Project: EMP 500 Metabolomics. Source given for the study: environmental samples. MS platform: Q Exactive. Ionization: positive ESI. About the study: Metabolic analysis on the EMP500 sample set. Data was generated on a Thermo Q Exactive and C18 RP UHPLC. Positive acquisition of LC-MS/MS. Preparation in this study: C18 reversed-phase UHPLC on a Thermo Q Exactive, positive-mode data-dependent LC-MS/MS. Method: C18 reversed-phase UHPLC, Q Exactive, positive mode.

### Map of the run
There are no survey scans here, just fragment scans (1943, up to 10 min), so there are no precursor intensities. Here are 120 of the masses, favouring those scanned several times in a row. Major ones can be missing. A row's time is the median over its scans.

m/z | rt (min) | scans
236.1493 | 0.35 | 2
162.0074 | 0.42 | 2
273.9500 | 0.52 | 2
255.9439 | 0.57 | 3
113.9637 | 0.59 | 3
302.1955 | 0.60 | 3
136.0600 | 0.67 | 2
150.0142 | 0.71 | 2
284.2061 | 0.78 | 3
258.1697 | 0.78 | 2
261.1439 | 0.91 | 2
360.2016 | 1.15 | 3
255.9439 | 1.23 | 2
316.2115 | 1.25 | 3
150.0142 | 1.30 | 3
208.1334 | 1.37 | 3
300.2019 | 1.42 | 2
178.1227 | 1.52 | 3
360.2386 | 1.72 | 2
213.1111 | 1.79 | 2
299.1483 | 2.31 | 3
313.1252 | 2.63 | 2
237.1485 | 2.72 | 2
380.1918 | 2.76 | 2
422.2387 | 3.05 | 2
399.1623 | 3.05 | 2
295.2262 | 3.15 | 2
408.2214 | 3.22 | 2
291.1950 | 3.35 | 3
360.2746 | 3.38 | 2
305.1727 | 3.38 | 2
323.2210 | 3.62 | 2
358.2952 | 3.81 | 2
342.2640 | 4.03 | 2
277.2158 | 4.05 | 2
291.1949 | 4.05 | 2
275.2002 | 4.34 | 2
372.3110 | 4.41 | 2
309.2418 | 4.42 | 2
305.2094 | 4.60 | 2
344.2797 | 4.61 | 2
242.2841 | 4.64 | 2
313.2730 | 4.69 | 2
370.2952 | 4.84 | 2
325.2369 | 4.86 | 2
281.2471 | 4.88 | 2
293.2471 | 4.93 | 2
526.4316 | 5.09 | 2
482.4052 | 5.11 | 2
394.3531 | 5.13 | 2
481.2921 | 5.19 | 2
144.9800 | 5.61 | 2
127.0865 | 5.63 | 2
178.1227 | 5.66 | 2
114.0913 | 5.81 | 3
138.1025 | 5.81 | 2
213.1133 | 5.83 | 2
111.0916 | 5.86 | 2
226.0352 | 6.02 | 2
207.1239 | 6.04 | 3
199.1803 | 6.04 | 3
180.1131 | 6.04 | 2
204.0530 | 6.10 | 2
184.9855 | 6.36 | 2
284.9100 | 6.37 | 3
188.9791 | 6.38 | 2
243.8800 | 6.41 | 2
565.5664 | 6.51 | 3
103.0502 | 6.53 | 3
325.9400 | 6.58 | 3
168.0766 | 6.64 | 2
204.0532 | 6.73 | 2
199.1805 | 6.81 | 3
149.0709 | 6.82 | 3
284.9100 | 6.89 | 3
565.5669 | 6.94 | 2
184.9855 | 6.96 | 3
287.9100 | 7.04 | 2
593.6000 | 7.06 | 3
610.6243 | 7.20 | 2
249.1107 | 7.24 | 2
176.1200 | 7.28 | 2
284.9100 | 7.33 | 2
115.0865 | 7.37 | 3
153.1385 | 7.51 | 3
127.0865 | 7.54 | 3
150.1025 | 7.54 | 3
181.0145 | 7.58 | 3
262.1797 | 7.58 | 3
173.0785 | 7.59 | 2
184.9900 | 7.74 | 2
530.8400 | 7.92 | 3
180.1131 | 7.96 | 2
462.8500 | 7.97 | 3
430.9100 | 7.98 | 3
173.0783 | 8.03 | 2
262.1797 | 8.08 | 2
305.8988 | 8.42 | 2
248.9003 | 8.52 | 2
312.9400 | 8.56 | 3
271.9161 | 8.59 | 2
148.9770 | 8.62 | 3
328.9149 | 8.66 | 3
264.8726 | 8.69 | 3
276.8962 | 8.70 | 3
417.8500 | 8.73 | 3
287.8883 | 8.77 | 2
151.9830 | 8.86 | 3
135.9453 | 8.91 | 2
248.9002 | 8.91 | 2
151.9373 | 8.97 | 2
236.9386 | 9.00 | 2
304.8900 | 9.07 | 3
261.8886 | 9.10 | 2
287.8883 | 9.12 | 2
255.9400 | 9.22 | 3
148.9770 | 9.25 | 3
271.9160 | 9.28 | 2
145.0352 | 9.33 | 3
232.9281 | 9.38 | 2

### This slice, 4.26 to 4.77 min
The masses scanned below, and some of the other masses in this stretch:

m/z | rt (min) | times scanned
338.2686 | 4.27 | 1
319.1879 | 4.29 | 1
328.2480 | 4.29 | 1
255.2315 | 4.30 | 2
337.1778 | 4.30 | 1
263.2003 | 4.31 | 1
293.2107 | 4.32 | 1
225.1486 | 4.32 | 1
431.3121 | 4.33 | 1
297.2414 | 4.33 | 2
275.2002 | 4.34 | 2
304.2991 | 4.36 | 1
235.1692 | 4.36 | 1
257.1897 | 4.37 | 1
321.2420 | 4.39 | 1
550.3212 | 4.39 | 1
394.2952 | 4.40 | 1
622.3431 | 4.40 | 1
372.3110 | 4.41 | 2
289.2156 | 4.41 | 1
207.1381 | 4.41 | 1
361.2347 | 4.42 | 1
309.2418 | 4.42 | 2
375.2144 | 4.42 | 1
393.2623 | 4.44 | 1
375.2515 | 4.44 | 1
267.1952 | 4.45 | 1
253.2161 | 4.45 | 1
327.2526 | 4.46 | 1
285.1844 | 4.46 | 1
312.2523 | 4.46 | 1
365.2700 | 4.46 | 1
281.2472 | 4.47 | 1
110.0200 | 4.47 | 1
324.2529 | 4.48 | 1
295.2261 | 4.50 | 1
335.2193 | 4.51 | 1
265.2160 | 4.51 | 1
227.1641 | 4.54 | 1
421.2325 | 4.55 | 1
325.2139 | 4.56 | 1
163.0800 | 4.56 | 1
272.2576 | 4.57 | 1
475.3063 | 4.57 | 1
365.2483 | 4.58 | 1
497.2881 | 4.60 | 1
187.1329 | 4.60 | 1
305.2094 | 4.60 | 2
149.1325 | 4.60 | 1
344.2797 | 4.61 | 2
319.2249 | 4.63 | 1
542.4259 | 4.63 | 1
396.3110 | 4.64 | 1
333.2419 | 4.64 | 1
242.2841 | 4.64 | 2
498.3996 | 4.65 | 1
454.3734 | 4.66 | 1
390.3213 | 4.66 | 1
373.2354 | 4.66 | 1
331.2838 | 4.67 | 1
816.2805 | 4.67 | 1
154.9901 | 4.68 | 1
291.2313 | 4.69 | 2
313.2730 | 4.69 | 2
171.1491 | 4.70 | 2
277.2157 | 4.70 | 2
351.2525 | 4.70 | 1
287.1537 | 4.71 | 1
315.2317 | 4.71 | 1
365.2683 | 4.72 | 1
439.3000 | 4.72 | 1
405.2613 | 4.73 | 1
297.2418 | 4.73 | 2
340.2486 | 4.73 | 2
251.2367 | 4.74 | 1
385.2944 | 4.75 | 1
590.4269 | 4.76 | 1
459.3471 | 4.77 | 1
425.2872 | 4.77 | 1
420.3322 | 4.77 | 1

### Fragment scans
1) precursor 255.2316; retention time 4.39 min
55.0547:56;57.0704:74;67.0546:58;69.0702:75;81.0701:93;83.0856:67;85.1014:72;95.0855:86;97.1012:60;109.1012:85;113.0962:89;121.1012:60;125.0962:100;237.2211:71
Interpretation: Likely formula C16H30O2 ([M+H]+, ion C16H31O2+). Estimated probability 0.96.
Peak formulas, by exact mass: m/z 55.0547 C4H7+; m/z 57.0704 C4H9+; m/z 67.0546 C5H7+; m/z 69.0702 C5H9+; m/z 81.0701 C6H9+; m/z 83.0856 C6H11+; m/z 85.1014 C6H13+; m/z 95.0855 C7H11+; m/z 97.1012 C7H13+; m/z 109.1012 C8H13+; m/z 113.0962 C7H13O+; m/z 121.1012 C9H13+; m/z 125.0962 C8H13O+; m/z 237.2211 C16H29O+

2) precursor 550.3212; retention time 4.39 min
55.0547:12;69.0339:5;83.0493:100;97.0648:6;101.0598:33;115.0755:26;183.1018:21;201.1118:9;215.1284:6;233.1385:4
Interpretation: Likely formula C26H44O11 ([M+NH4]+, ion C26H48NO11+). Estimated probability 0.98.
Peak formulas, by exact mass: m/z 55.0547 C4H7+; m/z 69.0339 C4H5O+; m/z 83.0493 C5H7O+; m/z 97.0648 C6H9O+; m/z 101.0598 C5H9O2+; m/z 115.0755 C6H11O2+; m/z 183.1018 C10H15O3+; m/z 201.1118 C10H17O4+; m/z 215.1284 C11H19O4+

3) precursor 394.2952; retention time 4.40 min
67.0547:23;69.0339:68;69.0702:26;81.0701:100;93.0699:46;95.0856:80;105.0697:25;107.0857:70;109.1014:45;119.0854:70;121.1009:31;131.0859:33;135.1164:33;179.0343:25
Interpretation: Composition C23H40NO4+; not identified further. Estimated probability 1.00.
Peak formulas, by exact mass: m/z 67.0547 C5H7+; m/z 69.0339 C4H5O+; m/z 69.0702 C5H9+; m/z 81.0701 C6H9+; m/z 93.0699 C7H9+; m/z 95.0856 C7H11+; m/z 105.0697 C8H9+; m/z 107.0857 C8H11+; m/z 109.1014 C8H13+; m/z 119.0854 C9H11+; m/z 121.1009 C9H13+; m/z 131.0859 C10H11+; m/z 135.1164 C10H15+; m/z 179.0343 C9H7O4+

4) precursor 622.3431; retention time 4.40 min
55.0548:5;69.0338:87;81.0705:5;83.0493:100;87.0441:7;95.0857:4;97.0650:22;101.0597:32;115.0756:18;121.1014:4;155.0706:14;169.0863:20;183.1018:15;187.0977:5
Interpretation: Likely formula C29H48O13 ([M+NH4]+, ion C29H52NO13+). Estimated probability 0.97.
Peak formulas, by exact mass: m/z 55.0548 C4H7+; m/z 69.0338 C4H5O+; m/z 81.0705 C6H9+; m/z 83.0493 C5H7O+; m/z 87.0441 C4H7O2+; m/z 95.0857 C7H11+; m/z 97.0650 C6H9O+; m/z 101.0597 C5H9O2+; m/z 115.0756 C6H11O2+; m/z 121.1014 C9H13+; m/z 155.0706 C8H11O3+; m/z 169.0863 C9H13O3+; m/z 183.1018 C10H15O3+

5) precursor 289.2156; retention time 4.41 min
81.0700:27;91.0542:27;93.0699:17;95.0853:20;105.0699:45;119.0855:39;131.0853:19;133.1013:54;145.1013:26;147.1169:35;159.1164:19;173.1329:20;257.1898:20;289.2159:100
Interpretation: Composition C19H29O2+; not identified further. Estimated probability 1.00.
Peak formulas, by exact mass: m/z 81.0700 C6H9+; m/z 91.0542 C7H7+; m/z 93.0699 C7H9+; m/z 95.0853 C7H11+; m/z 105.0699 C8H9+; m/z 119.0855 C9H11+; m/z 131.0853 C10H11+; m/z 133.1013 C10H13+; m/z 145.1013 C11H13+; m/z 147.1169 C11H15+; m/z 159.1164 C12H15+; m/z 173.1329 C13H17+; m/z 257.1898 C18H25O+; m/z 289.2159 C19H29O2+ precursor

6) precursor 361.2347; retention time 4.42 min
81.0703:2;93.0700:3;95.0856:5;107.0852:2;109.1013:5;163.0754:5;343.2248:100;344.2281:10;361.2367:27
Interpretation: Likely formula C20H34O4 ([M+Na]+, ion C20H34NaO4+). Estimated probability 0.89.
Peak formulas, by exact mass: m/z 95.0856 C7H11+; m/z 109.1013 C8H13+; m/z 163.0754 C10H11O2+; m/z 343.2248 C20H32NaO3+; m/z 361.2367 C20H34NaO4+ precursor

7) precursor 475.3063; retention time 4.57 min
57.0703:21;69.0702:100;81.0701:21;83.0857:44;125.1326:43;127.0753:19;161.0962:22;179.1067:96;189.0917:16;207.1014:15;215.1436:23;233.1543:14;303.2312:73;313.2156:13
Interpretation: Composition C28H43O6+; not identified further. Estimated probability 0.94.
Peak formulas, by exact mass: m/z 57.0703 C4H9+; m/z 69.0702 C5H9+; m/z 81.0701 C6H9+; m/z 83.0857 C6H11+; m/z 125.1326 C9H17+; m/z 127.0753 C7H11O2+; m/z 161.0962 C11H13O+; m/z 179.1067 C11H15O2+; m/z 189.0917 C12H13O2+; m/z 207.1014 C12H15O3+; m/z 215.1436 C15H19O+; m/z 233.1543 C15H21O2+; m/z 303.2312 C20H31O2+; m/z 313.2156 C21H29O2+

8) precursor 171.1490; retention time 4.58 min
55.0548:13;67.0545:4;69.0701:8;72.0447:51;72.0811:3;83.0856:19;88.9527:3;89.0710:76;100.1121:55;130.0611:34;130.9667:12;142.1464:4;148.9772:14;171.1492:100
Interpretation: Likely formula C9H18N2O ([M+H]+, ion C9H19N2O+). Estimated probability 0.91.
Peak formulas, by exact mass: m/z 55.0548 C4H7+; m/z 67.0545 C5H7+; m/z 69.0701 C5H9+; m/z 72.0447 C3H6NO+; m/z 72.0811 C4H10N+; m/z 83.0856 C6H11+; m/z 89.0710 C3H9N2O+; m/z 100.1121 C6H14N+; m/z 171.1492 C9H19N2O+ precursor

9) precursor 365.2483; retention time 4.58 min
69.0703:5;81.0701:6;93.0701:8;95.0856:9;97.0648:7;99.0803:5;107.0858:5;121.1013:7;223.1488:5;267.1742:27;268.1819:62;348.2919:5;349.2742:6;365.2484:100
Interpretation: Composition C25H33O2+; not identified further. Estimated probability 0.97.
Peak formulas, by exact mass: m/z 69.0703 C5H9+; m/z 81.0701 C6H9+; m/z 93.0701 C7H9+; m/z 95.0856 C7H11+; m/z 97.0648 C6H9O+; m/z 99.0803 C6H11O+; m/z 107.0858 C8H11+; m/z 121.1013 C9H13+; m/z 223.1488 C17H19+; m/z 267.1742 C19H23O+; m/z 268.1819 C19H24O+•; m/z 365.2484 C25H33O2+ precursor

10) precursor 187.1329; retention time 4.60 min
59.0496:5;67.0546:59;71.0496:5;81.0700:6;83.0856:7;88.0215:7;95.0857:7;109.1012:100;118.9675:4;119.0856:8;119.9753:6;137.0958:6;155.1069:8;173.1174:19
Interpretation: Likely formula C10H18O3 ([M+H]+, ion C10H19O3+). Estimated probability 0.98.
Peak formulas, by exact mass: m/z 59.0496 C3H7O+; m/z 67.0546 C5H7+; m/z 71.0496 C4H7O+; m/z 81.0700 C6H9+; m/z 83.0856 C6H11+; m/z 95.0857 C7H11+; m/z 109.1012 C8H13+; m/z 119.0856 C9H11+; m/z 137.0958 C9H13O+; m/z 155.1069 C9H15O2+; m/z 173.1174 C9H17O3+
Candidates for C10H18O3 [M+H]+, with the chance of each: Methyl 9-oxononanoate, COC(=O)CCCCCCCC=O 33%; something else 67%

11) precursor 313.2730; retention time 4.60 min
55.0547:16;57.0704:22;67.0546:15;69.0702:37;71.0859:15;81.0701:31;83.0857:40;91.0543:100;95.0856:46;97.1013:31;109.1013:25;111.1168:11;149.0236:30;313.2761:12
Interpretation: Composition C19H37O3+; not identified further. Estimated probability 1.00.
Peak formulas, by exact mass: m/z 55.0547 C4H7+; m/z 57.0704 C4H9+; m/z 67.0546 C5H7+; m/z 69.0702 C5H9+; m/z 71.0859 C5H11+; m/z 81.0701 C6H9+; m/z 83.0857 C6H11+; m/z 91.0543 C7H7+; m/z 95.0856 C7H11+; m/z 97.1013 C7H13+; m/z 109.1013 C8H13+; m/z 111.1168 C8H15+; m/z 313.2761 C19H37O3+ precursor

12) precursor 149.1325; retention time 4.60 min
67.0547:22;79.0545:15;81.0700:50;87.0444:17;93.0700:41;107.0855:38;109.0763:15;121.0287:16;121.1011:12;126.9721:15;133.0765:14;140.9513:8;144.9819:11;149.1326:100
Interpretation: Composition C11H17+; not identified further. Estimated probability 1.00.
Peak formulas, by exact mass: m/z 67.0547 C5H7+; m/z 79.0545 C6H7+; m/z 81.0700 C6H9+; m/z 93.0700 C7H9+; m/z 107.0855 C8H11+; m/z 121.1011 C9H13+; m/z 149.1326 C11H17+ precursor

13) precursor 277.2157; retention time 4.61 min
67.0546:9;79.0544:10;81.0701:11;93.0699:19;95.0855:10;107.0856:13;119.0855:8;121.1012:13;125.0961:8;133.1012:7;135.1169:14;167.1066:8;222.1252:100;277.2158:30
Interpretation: Composition C18H29O2+; not identified further.

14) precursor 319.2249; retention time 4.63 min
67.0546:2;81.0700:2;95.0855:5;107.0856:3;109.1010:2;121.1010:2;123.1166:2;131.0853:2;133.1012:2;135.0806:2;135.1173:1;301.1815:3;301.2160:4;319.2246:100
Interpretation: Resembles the [M+H-2H2O]+ spectrum of FA 18:2;O3 (m/z 293.2111); the precursor differs by +C2H2. That gives C20H31O3+. Treat the relationship as a lead only.
Peak formulas, by exact mass: m/z 67.0546 C5H7+; m/z 81.0700 C6H9+; m/z 95.0855 C7H11+; m/z 107.0856 C8H11+; m/z 109.1010 C8H13+; m/z 121.1010 C9H13+; m/z 123.1166 C9H15+; m/z 131.0853 C10H11+; m/z 133.1012 C10H13+; m/z 135.0806 C9H11O+; m/z 135.1173 C10H15+; m/z 301.2160 C20H29O2+; m/z 319.2246 C20H31O3+ precursor

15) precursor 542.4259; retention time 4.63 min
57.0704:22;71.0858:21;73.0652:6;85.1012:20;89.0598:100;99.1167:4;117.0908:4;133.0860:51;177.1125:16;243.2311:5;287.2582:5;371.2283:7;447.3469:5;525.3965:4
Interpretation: [M+NH4]+ of C27H56O9; a weak lead is CCCCCCCCCCCOCCOCCOCCOCCOCCOCCOCCOCCO or something close to it. Estimated probability 0.60.
Peak formulas, by exact mass: m/z 57.0704 C4H9+; m/z 71.0858 C5H11+; m/z 73.0652 C4H9O+; m/z 85.1012 C6H13+; m/z 89.0598 C4H9O2+; m/z 133.0860 C6H13O3+; m/z 177.1125 C8H17O4+; m/z 243.2311 C15H31O2+; m/z 287.2582 C17H35O3+; m/z 371.2283 C16H35O9+

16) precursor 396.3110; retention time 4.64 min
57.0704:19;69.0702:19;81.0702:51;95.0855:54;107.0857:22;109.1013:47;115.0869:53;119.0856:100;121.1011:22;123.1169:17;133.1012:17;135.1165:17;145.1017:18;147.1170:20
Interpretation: Ion formula probably C23H42NO4+. Estimated probability 0.86.
Peak formulas, by exact mass: m/z 57.0704 C4H9+; m/z 69.0702 C5H9+; m/z 81.0702 C6H9+; m/z 95.0855 C7H11+; m/z 107.0857 C8H11+; m/z 109.1013 C8H13+; m/z 119.0856 C9H11+; m/z 121.1011 C9H13+; m/z 123.1169 C9H15+; m/z 133.1012 C10H13+; m/z 135.1165 C10H15+; m/z 145.1017 C11H13+; m/z 147.1170 C11H15+

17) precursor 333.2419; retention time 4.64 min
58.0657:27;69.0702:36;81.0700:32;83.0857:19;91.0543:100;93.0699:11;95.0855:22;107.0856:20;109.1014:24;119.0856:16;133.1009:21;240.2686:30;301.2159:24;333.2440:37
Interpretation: Composition C21H33O3+; not identified further. Estimated probability 0.99.
Peak formulas, by exact mass: m/z 69.0702 C5H9+; m/z 81.0700 C6H9+; m/z 83.0857 C6H11+; m/z 91.0543 C7H7+; m/z 93.0699 C7H9+; m/z 95.0855 C7H11+; m/z 107.0856 C8H11+; m/z 109.1014 C8H13+; m/z 119.0856 C9H11+; m/z 133.1009 C10H13+; m/z 301.2159 C20H29O2+; m/z 333.2440 C21H33O3+ precursor

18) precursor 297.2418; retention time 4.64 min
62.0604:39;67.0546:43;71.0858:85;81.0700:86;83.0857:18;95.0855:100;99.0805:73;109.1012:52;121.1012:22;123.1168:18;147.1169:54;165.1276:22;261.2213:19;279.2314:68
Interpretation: Composition C18H33O3+; not identified further. Estimated probability 1.00.
Peak formulas, by exact mass: m/z 67.0546 C5H7+; m/z 71.0858 C5H11+; m/z 81.0700 C6H9+; m/z 83.0857 C6H11+; m/z 95.0855 C7H11+; m/z 99.0805 C6H11O+; m/z 109.1012 C8H13+; m/z 121.1012 C9H13+; m/z 123.1168 C9H15+; m/z 147.1169 C11H15+; m/z 165.1276 C11H17O+; m/z 261.2213 C18H29O+; m/z 279.2314 C18H31O2+

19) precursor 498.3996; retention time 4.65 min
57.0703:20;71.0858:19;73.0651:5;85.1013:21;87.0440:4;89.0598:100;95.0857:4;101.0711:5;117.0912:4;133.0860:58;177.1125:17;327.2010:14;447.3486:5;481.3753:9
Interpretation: [M+NH4]+ of C25H52O8; a weak lead is CCCCCCCCCCCOCCOCCOCCOCCOCCOCCOCCO or something close to it. Estimated probability 0.53. Likely class: Organooxygen compounds.
Peak formulas, by exact mass: m/z 57.0703 C4H9+; m/z 71.0858 C5H11+; m/z 73.0651 C4H9O+; m/z 85.1013 C6H13+; m/z 87.0440 C4H7O2+; m/z 89.0598 C4H9O2+; m/z 95.0857 C7H11+; m/z 133.0860 C6H13O3+; m/z 177.1125 C8H17O4+; m/z 327.2010 C14H31O8+; m/z 481.3753 C25H53O8+

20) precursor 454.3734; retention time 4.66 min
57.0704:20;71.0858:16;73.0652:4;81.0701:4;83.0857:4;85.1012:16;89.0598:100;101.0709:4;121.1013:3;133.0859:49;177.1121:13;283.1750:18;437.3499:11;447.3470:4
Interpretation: [M+NH4]+ of C23H48O7; a weak lead is CCCCCCCCCCCOCCOCCOCCOCCOCCOCCO or something close to it. Estimated probability 0.67.
Peak formulas, by exact mass: m/z 57.0704 C4H9+; m/z 71.0858 C5H11+; m/z 81.0701 C6H9+; m/z 83.0857 C6H11+; m/z 85.1012 C6H13+; m/z 89.0598 C4H9O2+; m/z 133.0859 C6H13O3+; m/z 177.1121 C8H17O4+; m/z 283.1750 C12H27O7+

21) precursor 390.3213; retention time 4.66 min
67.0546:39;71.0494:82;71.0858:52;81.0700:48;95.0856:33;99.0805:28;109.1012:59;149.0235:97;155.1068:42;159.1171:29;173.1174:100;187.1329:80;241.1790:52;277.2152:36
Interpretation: Likely formula C21H40O5 ([M+NH4]+, ion C21H44NO5+). Estimated probability 0.93.
Peak formulas, by exact mass: m/z 67.0546 C5H7+; m/z 71.0494 C4H7O+; m/z 71.0858 C5H11+; m/z 81.0700 C6H9+; m/z 95.0856 C7H11+; m/z 99.0805 C6H11O+; m/z 109.1012 C8H13+; m/z 155.1068 C9H15O2+; m/z 159.1171 C12H15+; m/z 173.1174 C9H17O3+; m/z 187.1329 C10H19O3+; m/z 277.2152 C18H29O2+

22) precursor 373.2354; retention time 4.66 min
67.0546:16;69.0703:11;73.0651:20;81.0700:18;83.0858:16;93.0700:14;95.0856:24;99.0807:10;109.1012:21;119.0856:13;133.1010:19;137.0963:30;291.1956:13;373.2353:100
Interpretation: Composition C23H33O4+; not identified further. This ion alone may not settle the call. Estimated probability 0.90.
Peak formulas, by exact mass: m/z 67.0546 C5H7+; m/z 69.0703 C5H9+; m/z 73.0651 C4H9O+; m/z 81.0700 C6H9+; m/z 83.0858 C6H11+; m/z 93.0700 C7H9+; m/z 95.0856 C7H11+; m/z 99.0807 C6H11O+; m/z 109.1012 C8H13+; m/z 119.0856 C9H11+; m/z 133.1010 C10H13+; m/z 137.0963 C9H13O+; m/z 291.1956 C18H27O3+; m/z 373.2353 C23H33O4+ precursor

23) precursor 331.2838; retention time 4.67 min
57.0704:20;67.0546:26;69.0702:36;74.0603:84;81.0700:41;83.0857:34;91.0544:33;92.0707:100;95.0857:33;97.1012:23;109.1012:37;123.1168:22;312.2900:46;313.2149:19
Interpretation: Likely formula C19H38O4 ([M+H]+, ion C19H39O4+). Estimated probability 0.93.
Peak formulas, by exact mass: m/z 57.0704 C4H9+; m/z 67.0546 C5H7+; m/z 69.0702 C5H9+; m/z 81.0700 C6H9+; m/z 83.0857 C6H11+; m/z 91.0544 C7H7+; m/z 95.0857 C7H11+; m/z 97.1012 C7H13+; m/z 109.1012 C8H13+; m/z 123.1168 C9H15+

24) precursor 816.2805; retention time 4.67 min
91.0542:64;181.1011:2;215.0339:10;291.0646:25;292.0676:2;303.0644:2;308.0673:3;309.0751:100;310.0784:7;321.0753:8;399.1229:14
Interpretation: Ion formula probably C50H42NO10+. Estimated probability 0.67.
Peak formulas, by exact mass: m/z 91.0542 C7H7+; m/z 215.0339 C12H7O4+; m/z 291.0646 C18H11O4+; m/z 309.0751 C18H13O5+; m/z 321.0753 C19H13O5+; m/z 399.1229 C25H19O5+
Candidates for C50H38O10 [M+NH4]+, with the chance of each: O=C(Cc1ccccc1)Oc1c(OC(=O)Cc2ccccc2)c(-c2ccc(O)cc2)c(OC(=O)Cc2ccccc2)c(OC(=O)Cc2ccccc2)c1-c1ccc(O)cc1 45%; something else 55%

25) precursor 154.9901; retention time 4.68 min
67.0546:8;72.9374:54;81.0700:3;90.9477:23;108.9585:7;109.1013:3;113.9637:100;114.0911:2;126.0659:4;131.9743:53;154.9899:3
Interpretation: Likely inorganic or metal-containing ion. Estimated probability 0.80.

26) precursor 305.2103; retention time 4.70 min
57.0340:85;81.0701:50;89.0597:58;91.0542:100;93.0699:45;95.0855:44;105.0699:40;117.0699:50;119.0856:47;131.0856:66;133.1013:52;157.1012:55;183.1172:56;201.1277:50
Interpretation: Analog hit: FA 20:4;O | [M+H-H2O]+ | delta +1.9793 | +O -CH2. Ion formula C19H29O3+. The formula is firmer than the structure.
Peak formulas, by exact mass: m/z 57.0340 C3H5O+; m/z 81.0701 C6H9+; m/z 91.0542 C7H7+; m/z 93.0699 C7H9+; m/z 95.0855 C7H11+; m/z 105.0699 C8H9+; m/z 117.0699 C9H9+; m/z 119.0856 C9H11+; m/z 131.0856 C10H11+; m/z 133.1013 C10H13+; m/z 157.1012 C12H13+; m/z 201.1277 C14H17O+

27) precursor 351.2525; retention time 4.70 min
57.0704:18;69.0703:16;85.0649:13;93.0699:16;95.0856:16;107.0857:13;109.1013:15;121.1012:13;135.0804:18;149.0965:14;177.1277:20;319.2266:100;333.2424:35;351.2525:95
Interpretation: Composition C21H35O4+; not identified further. Estimated probability 1.00.
Peak formulas, by exact mass: m/z 57.0704 C4H9+; m/z 69.0703 C5H9+; m/z 85.0649 C5H9O+; m/z 93.0699 C7H9+; m/z 95.0856 C7H11+; m/z 107.0857 C8H11+; m/z 109.1013 C8H13+; m/z 121.1012 C9H13+; m/z 135.0804 C9H11O+; m/z 149.0965 C10H13O+; m/z 177.1277 C12H17O+; m/z 319.2266 C20H31O3+; m/z 333.2424 C21H33O3+; m/z 351.2525 C21H35O4+ precursor

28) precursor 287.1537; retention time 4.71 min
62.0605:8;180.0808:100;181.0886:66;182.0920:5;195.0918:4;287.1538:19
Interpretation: Likely formula C20H18N2 ([M+H]+, ion C20H19N2+). Estimated probability 0.72.
Peak formulas, by exact mass: m/z 180.0808 C13H10N+; m/z 181.0886 C13H11N+•; m/z 287.1538 C20H19N2+ precursor

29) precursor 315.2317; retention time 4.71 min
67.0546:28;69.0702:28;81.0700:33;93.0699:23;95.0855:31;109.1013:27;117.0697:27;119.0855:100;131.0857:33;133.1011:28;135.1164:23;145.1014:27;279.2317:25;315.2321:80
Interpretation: Composition C21H31O2+; not identified further. Estimated probability 1.00.
Peak formulas, by exact mass: m/z 67.0546 C5H7+; m/z 69.0702 C5H9+; m/z 81.0700 C6H9+; m/z 93.0699 C7H9+; m/z 95.0855 C7H11+; m/z 109.1013 C8H13+; m/z 117.0697 C9H9+; m/z 119.0855 C9H11+; m/z 131.0857 C10H11+; m/z 133.1011 C10H13+; m/z 135.1164 C10H15+; m/z 145.1014 C11H13+; m/z 315.2321 C21H31O2+ precursor

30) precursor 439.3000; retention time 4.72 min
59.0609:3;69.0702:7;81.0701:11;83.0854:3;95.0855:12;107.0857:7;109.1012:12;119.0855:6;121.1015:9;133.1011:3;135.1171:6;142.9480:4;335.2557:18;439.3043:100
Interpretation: Ranked ion formulas (unconfirmed): C20H43N2O8+, score 0.19. Fragments with one fitting formula: 135.1171 C10H15+, 133.1011 C10H13+, 121.1015 C9H13+, 119.0855 C9H11+, 109.1012 C8H13+, 107.0857 C8H11+, 95.0855 C7H11+, 83.0854 C6H11+, 81.0701 C6H9+, 69.0702 C5H9+, 59.0609 C2H7N2+.

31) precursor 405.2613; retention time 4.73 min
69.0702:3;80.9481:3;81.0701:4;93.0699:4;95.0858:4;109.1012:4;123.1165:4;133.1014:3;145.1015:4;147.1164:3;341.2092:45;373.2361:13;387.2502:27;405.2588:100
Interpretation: [M+Na]+ of C22H38O5; a weak lead is misoprostol, CCCCC(C)(O)CC=CC1C(O)CC(=O)C1CCCCCCC(=O)OC or something close to it. A better scan would help confirm this. Estimated probability 0.55.
Peak formulas, by exact mass: m/z 69.0702 C5H9+; m/z 81.0701 C6H9+; m/z 93.0699 C7H9+; m/z 95.0858 C7H11+; m/z 109.1012 C8H13+; m/z 123.1165 C9H15+; m/z 133.1014 C10H13+; m/z 145.1015 C11H13+; m/z 147.1164 C11H15+; m/z 373.2361 C21H34NaO4+; m/z 387.2502 C22H36NaO4+; m/z 405.2588 C22H38NaO5+ precursor
Candidates for C22H38O5 [M+Na]+, with the chance of each: misoprostol, CCCCC(C)(O)CC=CC1C(O)CC(=O)C1CCCCCCC(=O)OC 24%; 15(R)-15-methyl Prostaglandin F2-alpha methyl ester, CCCCCC(C)(O)C=CC1C(O)CC(O)C1CC=CCCCC(=O)OC 5%; something else 71%

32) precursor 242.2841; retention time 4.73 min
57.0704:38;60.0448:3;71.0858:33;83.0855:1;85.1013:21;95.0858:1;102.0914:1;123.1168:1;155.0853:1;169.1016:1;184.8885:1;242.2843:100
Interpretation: Composition C16H36N+; not identified further. Estimated probability 1.00.
Peak formulas, by exact mass: m/z 57.0704 C4H9+; m/z 71.0858 C5H11+; m/z 85.1013 C6H13+; m/z 242.2843 C16H36N+ precursor

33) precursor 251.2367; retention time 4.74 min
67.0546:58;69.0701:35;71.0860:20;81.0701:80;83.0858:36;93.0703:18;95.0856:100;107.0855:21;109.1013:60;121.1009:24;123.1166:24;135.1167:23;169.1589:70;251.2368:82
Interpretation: Composition C17H31O+; not identified further. Estimated probability 1.00. Likely class: Organooxygen compounds.
Peak formulas, by exact mass: m/z 67.0546 C5H7+; m/z 69.0701 C5H9+; m/z 71.0860 C5H11+; m/z 81.0701 C6H9+; m/z 83.0858 C6H11+; m/z 93.0703 C7H9+; m/z 95.0856 C7H11+; m/z 107.0855 C8H11+; m/z 109.1013 C8H13+; m/z 121.1009 C9H13+; m/z 123.1166 C9H15+; m/z 135.1167 C10H15+; m/z 169.1589 C11H21O+; m/z 251.2368 C17H31O+ precursor

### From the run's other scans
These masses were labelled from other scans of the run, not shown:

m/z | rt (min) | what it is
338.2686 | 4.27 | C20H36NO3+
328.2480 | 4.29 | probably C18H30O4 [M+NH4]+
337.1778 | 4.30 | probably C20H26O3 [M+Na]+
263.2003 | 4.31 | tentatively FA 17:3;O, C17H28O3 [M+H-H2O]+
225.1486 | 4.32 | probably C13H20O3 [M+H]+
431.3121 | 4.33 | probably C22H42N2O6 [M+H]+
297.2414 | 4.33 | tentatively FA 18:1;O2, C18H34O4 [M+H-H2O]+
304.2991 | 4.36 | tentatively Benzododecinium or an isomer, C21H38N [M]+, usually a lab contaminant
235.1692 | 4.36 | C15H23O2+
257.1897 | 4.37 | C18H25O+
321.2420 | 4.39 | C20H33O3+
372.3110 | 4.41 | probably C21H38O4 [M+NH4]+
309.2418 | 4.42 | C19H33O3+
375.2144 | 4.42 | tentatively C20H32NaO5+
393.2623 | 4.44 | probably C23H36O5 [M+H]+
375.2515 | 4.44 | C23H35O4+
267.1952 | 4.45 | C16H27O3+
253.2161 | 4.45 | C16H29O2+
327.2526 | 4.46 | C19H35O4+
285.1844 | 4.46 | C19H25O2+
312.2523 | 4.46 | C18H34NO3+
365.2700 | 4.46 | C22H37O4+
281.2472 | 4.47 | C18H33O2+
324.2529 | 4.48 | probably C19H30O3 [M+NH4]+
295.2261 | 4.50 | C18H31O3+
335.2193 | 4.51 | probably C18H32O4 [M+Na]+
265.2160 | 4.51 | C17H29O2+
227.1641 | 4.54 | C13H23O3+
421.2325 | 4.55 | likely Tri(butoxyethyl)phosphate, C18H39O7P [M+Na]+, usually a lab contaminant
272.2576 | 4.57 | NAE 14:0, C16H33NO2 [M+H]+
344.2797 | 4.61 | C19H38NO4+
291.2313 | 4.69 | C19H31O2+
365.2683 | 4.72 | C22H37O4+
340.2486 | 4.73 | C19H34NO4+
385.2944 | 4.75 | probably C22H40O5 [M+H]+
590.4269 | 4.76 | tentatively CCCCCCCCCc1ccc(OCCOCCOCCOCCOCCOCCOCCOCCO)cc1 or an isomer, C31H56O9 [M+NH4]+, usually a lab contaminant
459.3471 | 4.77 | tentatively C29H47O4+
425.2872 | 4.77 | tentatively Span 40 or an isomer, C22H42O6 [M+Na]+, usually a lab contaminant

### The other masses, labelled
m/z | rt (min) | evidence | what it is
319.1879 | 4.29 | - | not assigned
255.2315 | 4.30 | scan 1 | probably C16H30O2 [M+H]+
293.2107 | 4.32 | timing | probably [M+H-H2O]+ of the molecule that gives 328.2480 (C18H30O4)
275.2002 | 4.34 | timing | probably [M+H-2H2O]+ of the molecule that gives 328.2480 (C18H30O4)
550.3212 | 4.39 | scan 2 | probably C26H44O11 [M+NH4]+
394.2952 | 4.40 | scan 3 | C23H40NO4+
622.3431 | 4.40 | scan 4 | probably C29H48O13 [M+NH4]+
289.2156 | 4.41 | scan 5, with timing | probably [M+H-H2O]+ of the molecule that gives 324.2529 (C19H30O3)
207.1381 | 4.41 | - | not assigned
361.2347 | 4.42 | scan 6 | probably C20H34O4 [M+Na]+
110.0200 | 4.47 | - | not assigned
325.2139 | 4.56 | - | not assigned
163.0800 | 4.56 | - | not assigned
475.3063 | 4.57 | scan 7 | C28H43O6+
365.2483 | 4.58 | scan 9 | C25H33O2+
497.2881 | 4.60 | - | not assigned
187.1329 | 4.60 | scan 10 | probably C10H18O3 [M+H]+
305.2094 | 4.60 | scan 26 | C19H29O3+
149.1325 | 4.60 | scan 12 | C11H17+
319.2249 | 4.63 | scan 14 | C20H31O3+
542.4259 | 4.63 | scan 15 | tentatively CCCCCCCCCCCOCCOCCOCCOCCOCCOCCOCCOCCO or an isomer, C27H56O9 [M+NH4]+, usually a lab contaminant
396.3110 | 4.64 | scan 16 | tentatively C23H42NO4+
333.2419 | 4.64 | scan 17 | C21H33O3+
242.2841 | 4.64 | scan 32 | C16H36N+
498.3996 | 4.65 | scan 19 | tentatively CCCCCCCCCCCOCCOCCOCCOCCOCCOCCOCCO or an isomer, C25H52O8 [M+NH4]+, usually a lab contaminant
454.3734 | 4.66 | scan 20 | tentatively CCCCCCCCCCCOCCOCCOCCOCCOCCOCCO or an isomer, C23H48O7 [M+NH4]+, usually a lab contaminant
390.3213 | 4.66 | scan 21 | probably C21H40O5 [M+NH4]+
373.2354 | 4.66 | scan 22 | probably C23H33O4+
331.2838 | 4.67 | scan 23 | probably C19H38O4 [M+H]+
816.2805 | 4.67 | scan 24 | tentatively C50H42NO10+
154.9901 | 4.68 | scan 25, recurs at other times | probably an inorganic or metal-containing ion (perhaps background, or a peak's tail)
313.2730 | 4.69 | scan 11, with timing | probably [M+H-H2O]+ of the molecule that gives 331.2838 (C19H38O4)
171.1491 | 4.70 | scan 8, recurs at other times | probably C9H18N2O [M+H]+ (perhaps background, or a peak's tail)
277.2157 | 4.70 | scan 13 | probably C18H29O2+
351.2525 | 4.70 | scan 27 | C21H35O4+
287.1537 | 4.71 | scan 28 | probably C20H18N2 [M+H]+
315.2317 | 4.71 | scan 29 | C21H31O2+
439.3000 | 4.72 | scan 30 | not assigned
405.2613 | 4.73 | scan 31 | tentatively misoprostol or an isomer, C22H38O5 [M+Na]+
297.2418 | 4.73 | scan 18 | C18H33O3+
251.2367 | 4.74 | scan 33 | C17H31O+
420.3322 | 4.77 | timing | probably [M+NH4]+ of the molecule that gives 425.2872 (tentatively Span 40 or an isomer), usually a lab contaminant

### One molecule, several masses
- At 4.29 min, 3 masses probably come from one molecule, C18H30O4: 328.2480 [M+NH4]+, 293.2107 [M+H-H2O]+ and 275.2002 [M+H-2H2O]+.
- At 4.48 min, 2 masses probably come from one molecule, C19H30O3: 324.2529 [M+NH4]+ and 289.2156 [M+H-H2O]+.
- At 4.67 min, 2 masses probably come from one molecule, C19H38O4: 331.2838 [M+H]+ and 313.2730 [M+H-H2O]+.
- At 4.77 min, 2 masses probably come from one molecule, tentatively Span 40 or an isomer (C22H42O6), usually a lab contaminant: 425.2872 [M+Na]+ and 420.3322 [M+NH4]+.